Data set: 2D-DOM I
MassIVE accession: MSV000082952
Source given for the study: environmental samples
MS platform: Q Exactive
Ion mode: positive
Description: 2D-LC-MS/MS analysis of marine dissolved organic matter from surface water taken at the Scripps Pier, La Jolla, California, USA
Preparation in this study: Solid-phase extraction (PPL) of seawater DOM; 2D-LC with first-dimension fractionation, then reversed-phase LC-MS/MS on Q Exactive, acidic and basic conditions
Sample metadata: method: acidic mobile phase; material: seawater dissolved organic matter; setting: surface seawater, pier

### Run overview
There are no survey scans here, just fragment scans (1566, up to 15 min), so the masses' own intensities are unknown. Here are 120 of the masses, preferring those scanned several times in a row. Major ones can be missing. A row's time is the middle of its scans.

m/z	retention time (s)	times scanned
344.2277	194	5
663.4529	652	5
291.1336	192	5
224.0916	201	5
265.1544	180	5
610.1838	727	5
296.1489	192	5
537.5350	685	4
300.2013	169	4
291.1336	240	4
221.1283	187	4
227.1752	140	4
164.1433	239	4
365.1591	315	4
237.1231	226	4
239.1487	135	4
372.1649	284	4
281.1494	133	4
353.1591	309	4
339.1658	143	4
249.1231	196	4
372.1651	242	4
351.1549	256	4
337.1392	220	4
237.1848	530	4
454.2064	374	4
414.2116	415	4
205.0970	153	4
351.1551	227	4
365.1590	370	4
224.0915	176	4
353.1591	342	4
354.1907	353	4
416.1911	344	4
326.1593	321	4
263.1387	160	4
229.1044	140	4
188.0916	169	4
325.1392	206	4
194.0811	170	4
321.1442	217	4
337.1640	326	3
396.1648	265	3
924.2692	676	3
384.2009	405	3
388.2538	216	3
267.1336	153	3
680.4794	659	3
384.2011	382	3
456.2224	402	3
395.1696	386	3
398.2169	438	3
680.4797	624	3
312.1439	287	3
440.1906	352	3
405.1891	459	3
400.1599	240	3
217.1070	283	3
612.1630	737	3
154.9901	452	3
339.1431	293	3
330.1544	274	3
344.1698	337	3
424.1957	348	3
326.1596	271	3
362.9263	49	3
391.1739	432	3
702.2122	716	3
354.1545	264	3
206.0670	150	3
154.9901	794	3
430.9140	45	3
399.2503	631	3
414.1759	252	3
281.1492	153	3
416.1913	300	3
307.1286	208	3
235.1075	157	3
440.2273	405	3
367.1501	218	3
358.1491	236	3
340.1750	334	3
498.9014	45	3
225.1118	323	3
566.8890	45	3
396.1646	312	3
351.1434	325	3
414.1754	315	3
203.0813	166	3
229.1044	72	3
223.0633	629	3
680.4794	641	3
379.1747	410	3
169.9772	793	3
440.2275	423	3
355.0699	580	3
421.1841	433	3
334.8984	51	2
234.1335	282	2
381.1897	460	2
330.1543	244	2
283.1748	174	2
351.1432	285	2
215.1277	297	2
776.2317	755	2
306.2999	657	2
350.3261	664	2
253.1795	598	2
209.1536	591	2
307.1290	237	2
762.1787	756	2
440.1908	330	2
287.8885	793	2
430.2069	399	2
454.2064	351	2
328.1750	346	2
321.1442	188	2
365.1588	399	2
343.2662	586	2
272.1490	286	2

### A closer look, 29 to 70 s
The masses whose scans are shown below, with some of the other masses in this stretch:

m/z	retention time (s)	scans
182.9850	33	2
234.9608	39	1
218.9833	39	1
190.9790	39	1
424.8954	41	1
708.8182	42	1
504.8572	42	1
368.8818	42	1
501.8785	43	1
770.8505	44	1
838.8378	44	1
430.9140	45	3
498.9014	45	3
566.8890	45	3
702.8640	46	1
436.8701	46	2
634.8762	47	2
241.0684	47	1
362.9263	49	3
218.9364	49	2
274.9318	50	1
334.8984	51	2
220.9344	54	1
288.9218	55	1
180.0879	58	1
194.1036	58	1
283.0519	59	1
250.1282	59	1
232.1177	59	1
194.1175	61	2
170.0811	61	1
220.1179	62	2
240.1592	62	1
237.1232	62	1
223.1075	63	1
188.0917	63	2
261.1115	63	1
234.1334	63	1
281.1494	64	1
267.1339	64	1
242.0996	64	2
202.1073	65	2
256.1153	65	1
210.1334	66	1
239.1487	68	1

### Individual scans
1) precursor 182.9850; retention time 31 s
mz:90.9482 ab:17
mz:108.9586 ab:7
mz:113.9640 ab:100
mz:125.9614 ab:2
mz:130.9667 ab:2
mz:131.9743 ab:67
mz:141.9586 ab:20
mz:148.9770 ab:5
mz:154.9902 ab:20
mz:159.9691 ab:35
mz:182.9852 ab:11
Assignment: Reads as inorganic or metal-containing ion.

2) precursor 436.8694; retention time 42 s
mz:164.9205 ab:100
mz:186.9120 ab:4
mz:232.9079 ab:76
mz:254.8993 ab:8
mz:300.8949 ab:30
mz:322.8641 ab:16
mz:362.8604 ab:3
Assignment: Reads as inorganic or metal-containing ion.

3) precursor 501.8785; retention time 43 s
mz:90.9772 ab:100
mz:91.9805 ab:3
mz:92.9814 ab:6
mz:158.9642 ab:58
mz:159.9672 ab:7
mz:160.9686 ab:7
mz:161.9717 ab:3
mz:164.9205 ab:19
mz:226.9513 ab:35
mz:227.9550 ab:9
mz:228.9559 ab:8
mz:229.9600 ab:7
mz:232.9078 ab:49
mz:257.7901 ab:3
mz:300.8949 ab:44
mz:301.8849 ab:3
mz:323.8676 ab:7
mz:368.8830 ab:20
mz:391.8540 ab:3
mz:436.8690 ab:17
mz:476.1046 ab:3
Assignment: Reads as inorganic or metal-containing ion.

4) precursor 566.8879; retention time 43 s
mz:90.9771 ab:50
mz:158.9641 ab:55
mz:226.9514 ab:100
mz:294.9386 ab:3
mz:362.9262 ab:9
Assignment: Reads as salt cluster ion.

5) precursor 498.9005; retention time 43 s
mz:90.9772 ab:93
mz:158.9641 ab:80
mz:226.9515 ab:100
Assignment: Reads as salt cluster ion.

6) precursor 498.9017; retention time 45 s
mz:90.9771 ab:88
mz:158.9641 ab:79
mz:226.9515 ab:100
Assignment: Reads as salt cluster ion.

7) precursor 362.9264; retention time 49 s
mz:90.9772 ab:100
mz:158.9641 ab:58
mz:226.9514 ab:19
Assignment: Reads as salt cluster ion.

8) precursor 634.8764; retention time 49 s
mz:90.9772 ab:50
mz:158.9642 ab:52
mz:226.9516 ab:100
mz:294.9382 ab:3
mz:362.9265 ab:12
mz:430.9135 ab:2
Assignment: Reads as salt cluster ion.

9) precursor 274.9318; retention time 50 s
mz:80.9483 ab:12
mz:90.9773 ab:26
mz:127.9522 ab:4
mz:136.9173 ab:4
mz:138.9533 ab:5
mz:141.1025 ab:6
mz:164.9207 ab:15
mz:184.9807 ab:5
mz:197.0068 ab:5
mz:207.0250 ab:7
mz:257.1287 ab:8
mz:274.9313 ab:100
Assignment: Reads as inorganic or metal-containing ion.

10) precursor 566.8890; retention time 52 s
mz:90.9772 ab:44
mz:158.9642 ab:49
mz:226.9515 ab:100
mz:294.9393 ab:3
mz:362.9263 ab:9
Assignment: Reads as salt cluster ion.

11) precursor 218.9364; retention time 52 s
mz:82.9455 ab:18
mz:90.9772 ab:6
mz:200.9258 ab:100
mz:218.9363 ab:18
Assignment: Reads as inorganic or metal-containing ion. A better scan would help confirm this.

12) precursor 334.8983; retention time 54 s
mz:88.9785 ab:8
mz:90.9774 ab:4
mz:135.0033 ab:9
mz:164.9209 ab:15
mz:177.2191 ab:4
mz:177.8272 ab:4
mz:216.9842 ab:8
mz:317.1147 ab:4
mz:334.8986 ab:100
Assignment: Reads as inorganic or metal-containing ion.

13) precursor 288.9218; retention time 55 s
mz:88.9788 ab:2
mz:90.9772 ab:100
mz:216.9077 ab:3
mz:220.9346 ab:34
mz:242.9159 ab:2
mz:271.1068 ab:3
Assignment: Reads as inorganic or metal-containing ion.

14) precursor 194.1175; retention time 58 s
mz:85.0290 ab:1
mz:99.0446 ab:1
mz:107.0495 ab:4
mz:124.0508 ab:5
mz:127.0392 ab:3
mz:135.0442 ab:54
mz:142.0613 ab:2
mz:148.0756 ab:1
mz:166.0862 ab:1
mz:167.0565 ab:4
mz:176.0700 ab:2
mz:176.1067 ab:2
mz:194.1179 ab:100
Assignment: Ion formula C11H16NO2+; adduct and structure open.
Peaks:
  107.0495 C7H7O+ (C4H9NO lost)
  135.0442 C8H7O2+ (C3H9N lost)
  176.1067 C11H14NO+ (H2O lost)
  194.1179 C11H16NO2+ (precursor)

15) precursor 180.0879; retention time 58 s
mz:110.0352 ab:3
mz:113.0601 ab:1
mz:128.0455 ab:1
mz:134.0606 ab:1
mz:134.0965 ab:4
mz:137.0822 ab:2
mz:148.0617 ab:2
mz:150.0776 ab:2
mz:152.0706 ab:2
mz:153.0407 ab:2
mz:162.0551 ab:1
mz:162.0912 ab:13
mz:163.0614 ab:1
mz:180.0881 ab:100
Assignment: Likely formula C7H9N5O ([M+H]+, ion C7H10N5O+).

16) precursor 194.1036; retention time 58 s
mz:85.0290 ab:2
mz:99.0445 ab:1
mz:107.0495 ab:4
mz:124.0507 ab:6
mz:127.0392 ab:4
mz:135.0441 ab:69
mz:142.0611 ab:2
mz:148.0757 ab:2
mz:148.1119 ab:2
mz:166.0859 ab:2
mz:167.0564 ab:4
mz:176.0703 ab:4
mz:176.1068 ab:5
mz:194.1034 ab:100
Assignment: Best ion formula, uncertain: C8H12N5O+. The call may need more than this one scan.

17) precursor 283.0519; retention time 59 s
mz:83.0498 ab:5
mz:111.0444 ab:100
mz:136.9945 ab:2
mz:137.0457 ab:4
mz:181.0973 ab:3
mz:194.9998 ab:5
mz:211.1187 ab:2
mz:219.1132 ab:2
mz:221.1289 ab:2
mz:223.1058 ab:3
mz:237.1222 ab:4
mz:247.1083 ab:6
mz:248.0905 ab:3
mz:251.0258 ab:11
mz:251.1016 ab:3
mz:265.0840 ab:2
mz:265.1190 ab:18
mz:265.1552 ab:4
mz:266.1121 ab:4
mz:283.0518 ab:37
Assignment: Precursor loses CH4O to 251.0258. Candidate ion formulas, none certain: C17H12ClO2+, score 0.68. Under C17H12ClO2+: fragments: 251.0258 C16H8ClO+, 111.0444 C6H7O2+, 83.0498 C5H7O+.

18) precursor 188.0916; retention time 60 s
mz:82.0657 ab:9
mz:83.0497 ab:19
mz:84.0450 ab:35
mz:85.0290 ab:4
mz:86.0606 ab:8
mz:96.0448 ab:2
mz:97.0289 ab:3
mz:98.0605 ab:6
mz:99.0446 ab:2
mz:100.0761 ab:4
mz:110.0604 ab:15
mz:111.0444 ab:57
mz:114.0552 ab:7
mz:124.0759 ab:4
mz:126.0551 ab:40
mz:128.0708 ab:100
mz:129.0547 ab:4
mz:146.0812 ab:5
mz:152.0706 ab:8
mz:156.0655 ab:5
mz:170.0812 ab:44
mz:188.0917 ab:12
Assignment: Ion formula C8H14NO4+; adduct and structure open. May be an in-source fragment.
Peaks:
  82.0657 C5H8N+
  83.0497 C5H7O+
  84.0450 C4H6NO+
  85.0290 C4H5O2+
  86.0606 C4H8NO+
  98.0605 C5H8NO+ (C3H6O3 lost)
  100.0761 C5H10NO+ (C3H4O3 lost)
  110.0604 C6H8NO+ (C2H6O3 lost)
  111.0444 C6H7O2+ (C2H7NO2 lost)
  114.0552 C5H8NO2+ (C3H6O2 lost)
  126.0551 C6H8NO2+ (C2H6O2 lost)
  128.0708 C6H10NO2+ (C2H4O2 lost)
  146.0812 C6H12NO3+ (C2H2O lost)
  152.0706 C8H10NO2+ (2 H2O lost)
  156.0655 C7H10NO3+ (CH4O lost)
  170.0812 C8H12NO3+ (H2O lost)
  188.0917 C8H14NO4+ (precursor)

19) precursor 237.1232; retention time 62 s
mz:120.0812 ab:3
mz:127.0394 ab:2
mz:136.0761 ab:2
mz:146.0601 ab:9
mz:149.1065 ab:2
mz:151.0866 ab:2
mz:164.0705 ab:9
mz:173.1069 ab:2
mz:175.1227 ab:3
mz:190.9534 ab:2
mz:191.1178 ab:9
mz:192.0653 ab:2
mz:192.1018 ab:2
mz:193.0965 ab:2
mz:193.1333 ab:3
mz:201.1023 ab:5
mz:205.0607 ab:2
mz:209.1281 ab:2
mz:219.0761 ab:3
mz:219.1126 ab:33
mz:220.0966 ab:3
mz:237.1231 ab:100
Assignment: Ion formula C12H17N2O3+; adduct and structure open.
Peaks:
  120.0812 C8H10N+
  127.0394 C6H7O3+
  136.0761 C8H10NO+
  146.0601 C9H8NO+ (C3H9NO2 lost)
  151.0866 C8H11N2O+ (C4H6O2 lost)
  164.0705 C9H10NO2+ (C3H7NO lost)
  173.1069 C11H13N2+ (CH2O2 + H2O lost)
  175.1227 C11H15N2+ (CH2O3 lost)
  191.1178 C11H15N2O+ (CH2O2 lost)
  192.0653 C10H10NO3+ (C2H7N lost)
  192.1018 C11H14NO2+ (CH3NO lost)
  193.0965 C10H13N2O2+ (C2H4O lost)
  193.1333 C11H17N2O+ (CO2 lost)
  201.1023 C12H13N2O+ (2 H2O lost)
  209.1281 C11H17N2O2+ (CO lost)
  219.1126 C12H15N2O2+ (H2O lost)
  220.0966 C12H14NO3+ (NH3 lost)
  237.1231 C12H17N2O3+ (precursor)

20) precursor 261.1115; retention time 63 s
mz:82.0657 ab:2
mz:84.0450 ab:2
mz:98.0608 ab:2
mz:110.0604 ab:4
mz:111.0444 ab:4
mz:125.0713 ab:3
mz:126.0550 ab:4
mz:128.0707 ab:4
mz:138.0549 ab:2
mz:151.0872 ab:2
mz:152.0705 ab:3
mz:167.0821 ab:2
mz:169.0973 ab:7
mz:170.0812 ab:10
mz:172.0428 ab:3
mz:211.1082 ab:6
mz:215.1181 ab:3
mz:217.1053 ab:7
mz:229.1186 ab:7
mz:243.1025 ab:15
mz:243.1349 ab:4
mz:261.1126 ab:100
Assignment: Precursor loses H2O to 243.1025. Low-mass fragments fit 169.0973 C8H13N2O2+, 167.0821 C8H11N2O2+, 152.0705 C8H10NO2+, 151.0872 C8H11N2O+, 138.0549 C7H8NO2+, 128.0707 C6H10NO2+, 126.0550 C6H8NO2+, 125.0713 C6H9N2O+, 111.0444 C6H7O2+, 110.0604 C6H8NO+, 98.0608 C5H8NO+, 84.0450 C4H6NO+, 82.0657 C5H8N+.

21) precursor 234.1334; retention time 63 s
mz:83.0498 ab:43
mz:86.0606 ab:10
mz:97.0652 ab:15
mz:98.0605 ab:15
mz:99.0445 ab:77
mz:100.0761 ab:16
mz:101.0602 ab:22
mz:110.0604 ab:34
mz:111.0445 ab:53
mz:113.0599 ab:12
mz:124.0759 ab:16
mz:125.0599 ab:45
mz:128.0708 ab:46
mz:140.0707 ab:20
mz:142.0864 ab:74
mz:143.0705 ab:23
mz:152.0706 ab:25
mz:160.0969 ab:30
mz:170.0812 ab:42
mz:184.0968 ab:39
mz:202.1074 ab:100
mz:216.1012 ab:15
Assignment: [M+H]+ of C10H19NO5; a weak lead is N-(4-hydroxy-2,5-dimethoxy-6-methyloxan-3-yl)acetamide, COC1OC(C)C(OC)C(O)C1NC(C)=O or something close to it.
Peaks:
  83.0498 C5H7O+
  86.0606 C4H8NO+
  97.0652 C6H9O+
  98.0605 C5H8NO+
  99.0445 C5H7O2+
  100.0761 C5H10NO+
  101.0602 C5H9O2+
  110.0604 C6H8NO+
  111.0445 C6H7O2+
  113.0599 C6H9O2+
  124.0759 C7H10NO+
  125.0599 C7H9O2+
  128.0708 C6H10NO2+
  140.0707 C7H10NO2+
  142.0864 C7H12NO2+ (C3H8O3 lost)
  143.0705 C7H11O3+ (C3H9NO2 lost)
  152.0706 C8H10NO2+
  160.0969 C7H14NO3+ (C3H6O2 lost)
  170.0812 C8H12NO3+
  184.0968 C9H14NO3+
  202.1074 C9H16NO4+ (CH4O lost)

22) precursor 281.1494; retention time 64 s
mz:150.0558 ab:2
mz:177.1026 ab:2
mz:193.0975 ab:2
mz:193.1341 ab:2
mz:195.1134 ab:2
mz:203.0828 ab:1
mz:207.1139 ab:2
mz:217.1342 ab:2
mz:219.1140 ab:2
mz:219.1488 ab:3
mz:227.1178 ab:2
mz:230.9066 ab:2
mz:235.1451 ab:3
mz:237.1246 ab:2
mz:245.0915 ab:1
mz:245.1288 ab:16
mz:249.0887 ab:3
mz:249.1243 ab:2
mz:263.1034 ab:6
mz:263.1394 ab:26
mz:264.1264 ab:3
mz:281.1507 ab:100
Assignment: Ion formula C14H21N2O4+; adduct and structure open.
Peaks:
  150.0558 C8H8NO2+
  177.1026 C10H13N2O+
  193.0975 C10H13N2O2+ (C4H8O2 lost)
  193.1341 C11H17N2O+ (C3H4O3 lost)
  195.1134 C10H15N2O2+ (C4H6O2 lost)
  207.1139 C11H15N2O2+ (C3H6O2 lost)
  217.1342 C13H17N2O+ (CH2O2 + H2O lost)
  219.1140 C12H15N2O2+ (C2H6O2 lost)
  219.1488 C13H19N2O+ (CH2O3 lost)
  227.1178 C14H15N2O+ (3 H2O lost)
  235.1451 C13H19N2O2+ (CH2O2 lost)
  237.1246 C12H17N2O3+ (C2H4O lost)
  245.1288 C14H17N2O2+ (2 H2O lost)
  249.1243 C13H17N2O3+ (CH4O lost)
  263.1394 C14H19N2O3+ (H2O lost)
  281.1507 C14H21N2O4+ (precursor)

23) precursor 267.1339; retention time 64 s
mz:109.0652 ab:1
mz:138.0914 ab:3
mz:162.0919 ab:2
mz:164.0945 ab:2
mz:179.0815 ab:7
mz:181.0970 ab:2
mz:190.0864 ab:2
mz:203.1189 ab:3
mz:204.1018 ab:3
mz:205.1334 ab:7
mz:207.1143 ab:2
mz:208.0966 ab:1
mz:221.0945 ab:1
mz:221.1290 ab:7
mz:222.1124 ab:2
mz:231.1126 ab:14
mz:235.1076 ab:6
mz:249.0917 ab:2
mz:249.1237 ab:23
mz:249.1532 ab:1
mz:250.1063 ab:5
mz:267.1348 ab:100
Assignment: Likely formula C13H18N2O4 ([M+H]+, ion C13H19N2O4+).
Peaks:
  109.0652 C7H9O+
  138.0914 C8H12NO+
  162.0919 C10H12NO+
  179.0815 C9H11N2O2+ (C4H8O2 lost)
  181.0970 C9H13N2O2+ (C4H6O2 lost)
  190.0864 C11H12NO2+ (C2H7NO2 lost)
  203.1189 C12H15N2O+ (CH2O2 + H2O lost)
  204.1018 C12H14NO2+ (CH5NO2 lost)
  205.1334 C12H17N2O+ (CH2O3 lost)
  208.0966 C11H14NO3+ (C2H5NO lost)
  221.1290 C12H17N2O2+ (CH2O2 lost)
  222.1124 C12H16NO3+ (CH3NO lost)
  231.1126 C13H15N2O2+ (2 H2O lost)
  235.1076 C12H15N2O3+ (CH4O lost)
  249.1237 C13H17N2O3+ (H2O lost)
  267.1348 C13H19N2O4+ (precursor)

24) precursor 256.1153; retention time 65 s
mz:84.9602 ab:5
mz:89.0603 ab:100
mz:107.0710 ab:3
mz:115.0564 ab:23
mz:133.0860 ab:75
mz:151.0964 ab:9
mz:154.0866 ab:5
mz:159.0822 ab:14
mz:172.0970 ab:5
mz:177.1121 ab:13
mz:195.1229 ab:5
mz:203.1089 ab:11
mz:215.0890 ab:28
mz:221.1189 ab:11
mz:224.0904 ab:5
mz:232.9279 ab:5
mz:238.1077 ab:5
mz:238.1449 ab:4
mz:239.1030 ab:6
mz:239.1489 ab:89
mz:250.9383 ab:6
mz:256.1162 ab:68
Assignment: Appears at about the same time as scan 21, and the two masses fit one molecule, C10H19NO5, as [M+H]+ there and [M+Na]+ here. That would make the ion C10H19NNaO5+.
Peaks:
  89.0603 C4H9O2+
  133.0860 C6H13O3+
  151.0964 C6H15O4+
  154.0866 C8H12NO2+
  172.0970 C8H14NO3+ (C2H5NaO2 lost)
  177.1121 C8H17O4+ (C2H2NNaO lost)
  215.0890 C8H16NaO5+ (C2H3N lost)
  224.0904 C9H15NNaO4+ (CH4O lost)
  256.1162 C10H19NNaO5+ (precursor)

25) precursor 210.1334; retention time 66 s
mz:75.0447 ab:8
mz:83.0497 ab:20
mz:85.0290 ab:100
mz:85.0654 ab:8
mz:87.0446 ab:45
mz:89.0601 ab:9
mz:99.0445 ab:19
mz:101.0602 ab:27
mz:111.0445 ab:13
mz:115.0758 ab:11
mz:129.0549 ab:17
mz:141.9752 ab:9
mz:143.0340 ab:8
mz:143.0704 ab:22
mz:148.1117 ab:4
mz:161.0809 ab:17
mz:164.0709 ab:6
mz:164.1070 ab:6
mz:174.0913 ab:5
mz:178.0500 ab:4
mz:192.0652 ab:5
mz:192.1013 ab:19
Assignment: Likely formula C8H16O5 ([M+NH4]+, ion C8H20NO5+). Class: Organooxygen compounds.
Peaks:
  75.0447 C3H7O2+
  83.0497 C5H7O+
  85.0290 C4H5O2+
  85.0654 C5H9O+
  87.0446 C4H7O2+
  89.0601 C4H9O2+
  99.0445 C5H7O2+
  101.0602 C5H9O2+
  111.0445 C6H7O2+
  115.0758 C6H11O2+
  129.0549 C6H9O3+
  143.0704 C7H11O3+
  161.0809 C7H13O4+

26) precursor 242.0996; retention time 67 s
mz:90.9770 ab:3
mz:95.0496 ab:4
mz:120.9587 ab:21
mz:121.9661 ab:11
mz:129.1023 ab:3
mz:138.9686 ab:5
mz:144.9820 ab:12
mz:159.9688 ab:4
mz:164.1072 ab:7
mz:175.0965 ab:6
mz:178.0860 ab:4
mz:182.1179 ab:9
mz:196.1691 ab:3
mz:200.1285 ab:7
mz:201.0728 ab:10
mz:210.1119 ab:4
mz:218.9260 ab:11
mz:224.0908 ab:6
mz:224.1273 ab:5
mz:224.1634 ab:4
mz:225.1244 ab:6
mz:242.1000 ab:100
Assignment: Best ion formula, uncertain: C9H17NNaO5+. A better scan would help confirm this.

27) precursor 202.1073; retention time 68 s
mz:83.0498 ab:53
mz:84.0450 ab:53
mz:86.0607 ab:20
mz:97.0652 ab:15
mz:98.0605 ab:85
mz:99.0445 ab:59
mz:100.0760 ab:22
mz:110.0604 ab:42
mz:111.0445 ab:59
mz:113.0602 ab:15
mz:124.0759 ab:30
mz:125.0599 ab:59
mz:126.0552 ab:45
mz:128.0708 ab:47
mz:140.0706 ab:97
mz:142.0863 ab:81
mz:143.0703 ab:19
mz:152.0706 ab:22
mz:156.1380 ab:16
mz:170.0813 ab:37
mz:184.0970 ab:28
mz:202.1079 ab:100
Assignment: Ion formula C9H16NO4+; adduct and structure open.
Peaks:
  83.0498 C5H7O+
  84.0450 C4H6NO+
  86.0607 C4H8NO+
  97.0652 C6H9O+
  98.0605 C5H8NO+
  99.0445 C5H7O2+
  100.0760 C5H10NO+
  110.0604 C6H8NO+ (C3H8O3 lost)
  111.0445 C6H7O2+ (C3H9NO2 lost)
  113.0602 C6H9O2+ (C3H7NO2 lost)
  124.0759 C7H10NO+ (C2H6O3 lost)
  125.0599 C7H9O2+ (C2H7NO2 lost)
  126.0552 C6H8NO2+ (C3H8O2 lost)
  128.0708 C6H10NO2+ (C3H6O2 lost)
  140.0706 C7H10NO2+ (C2H6O2 lost)
  142.0863 C7H12NO2+ (C2H4O2 lost)
  143.0703 C7H11O3+ (C2H5NO lost)
  152.0706 C8H10NO2+
  170.0813 C8H12NO3+ (CH4O lost)
  184.0970 C9H14NO3+ (H2O lost)
  202.1079 C9H16NO4+ (precursor)

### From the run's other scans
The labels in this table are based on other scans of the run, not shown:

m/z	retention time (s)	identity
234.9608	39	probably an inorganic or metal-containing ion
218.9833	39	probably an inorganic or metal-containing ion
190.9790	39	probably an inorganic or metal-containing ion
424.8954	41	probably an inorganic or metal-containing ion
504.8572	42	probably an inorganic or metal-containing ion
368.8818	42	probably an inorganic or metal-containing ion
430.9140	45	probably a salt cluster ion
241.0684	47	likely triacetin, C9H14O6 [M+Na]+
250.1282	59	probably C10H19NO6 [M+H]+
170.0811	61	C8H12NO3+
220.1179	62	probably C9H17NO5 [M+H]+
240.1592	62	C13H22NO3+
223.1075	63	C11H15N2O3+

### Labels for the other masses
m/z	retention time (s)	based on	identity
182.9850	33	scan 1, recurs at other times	probably an inorganic or metal-containing ion (perhaps background, or a peak's tail)
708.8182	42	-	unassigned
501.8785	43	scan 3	probably an inorganic or metal-containing ion
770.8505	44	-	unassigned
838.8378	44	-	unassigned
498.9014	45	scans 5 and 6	probably a salt cluster ion
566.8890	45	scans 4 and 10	probably a salt cluster ion
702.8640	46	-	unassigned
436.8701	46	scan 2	probably an inorganic or metal-containing ion
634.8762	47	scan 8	probably a salt cluster ion
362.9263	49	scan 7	probably a salt cluster ion
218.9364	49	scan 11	probably an inorganic or metal-containing ion
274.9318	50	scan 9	probably an inorganic or metal-containing ion
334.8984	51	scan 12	probably an inorganic or metal-containing ion
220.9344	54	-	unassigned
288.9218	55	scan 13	probably an inorganic or metal-containing ion
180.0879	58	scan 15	probably C7H9N5O [M+H]+
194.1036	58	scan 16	tentatively C8H12N5O+
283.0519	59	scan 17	unassigned
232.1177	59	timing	probably [M+H-H2O]+ of the molecule that gives 250.1282 (C10H19NO6)
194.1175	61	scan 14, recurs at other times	C11H16NO2+ (perhaps background, or a peak's tail)
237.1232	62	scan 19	C12H17N2O3+
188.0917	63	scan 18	C8H14NO4+
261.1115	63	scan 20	unassigned
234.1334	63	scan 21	tentatively N-(4-hydroxy-2,5-dimethoxy-6-methyloxan-3-yl)acetamide or an isomer, C10H19NO5 [M+H]+
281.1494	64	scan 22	C14H21N2O4+
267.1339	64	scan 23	probably C13H18N2O4 [M+H]+
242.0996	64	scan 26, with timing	probably [M+Na]+ of the molecule that gives 220.1179 (C9H17NO5)
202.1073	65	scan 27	C9H16NO4+
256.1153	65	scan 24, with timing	probably [M+Na]+ of the molecule that gives 234.1334 (C10H19NO5)
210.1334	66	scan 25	probably C8H16O5 [M+NH4]+
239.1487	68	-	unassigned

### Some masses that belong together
- At 59 s, 2 masses probably come from one molecule, C10H19NO6: 250.1282 [M+H]+ and 232.1177 [M+H-H2O]+.
- At 62 s, 2 masses probably come from one molecule, C9H17NO5: 220.1179 [M+H]+ and 242.0996 [M+Na]+.
- At 63 s, 2 masses probably come from one molecule, tentatively N-(4-hydroxy-2,5-dimethoxy-6-methyloxan-3-yl)acetamide or an isomer (C10H19NO5): 234.1334 [M+H]+ and 256.1153 [M+Na]+.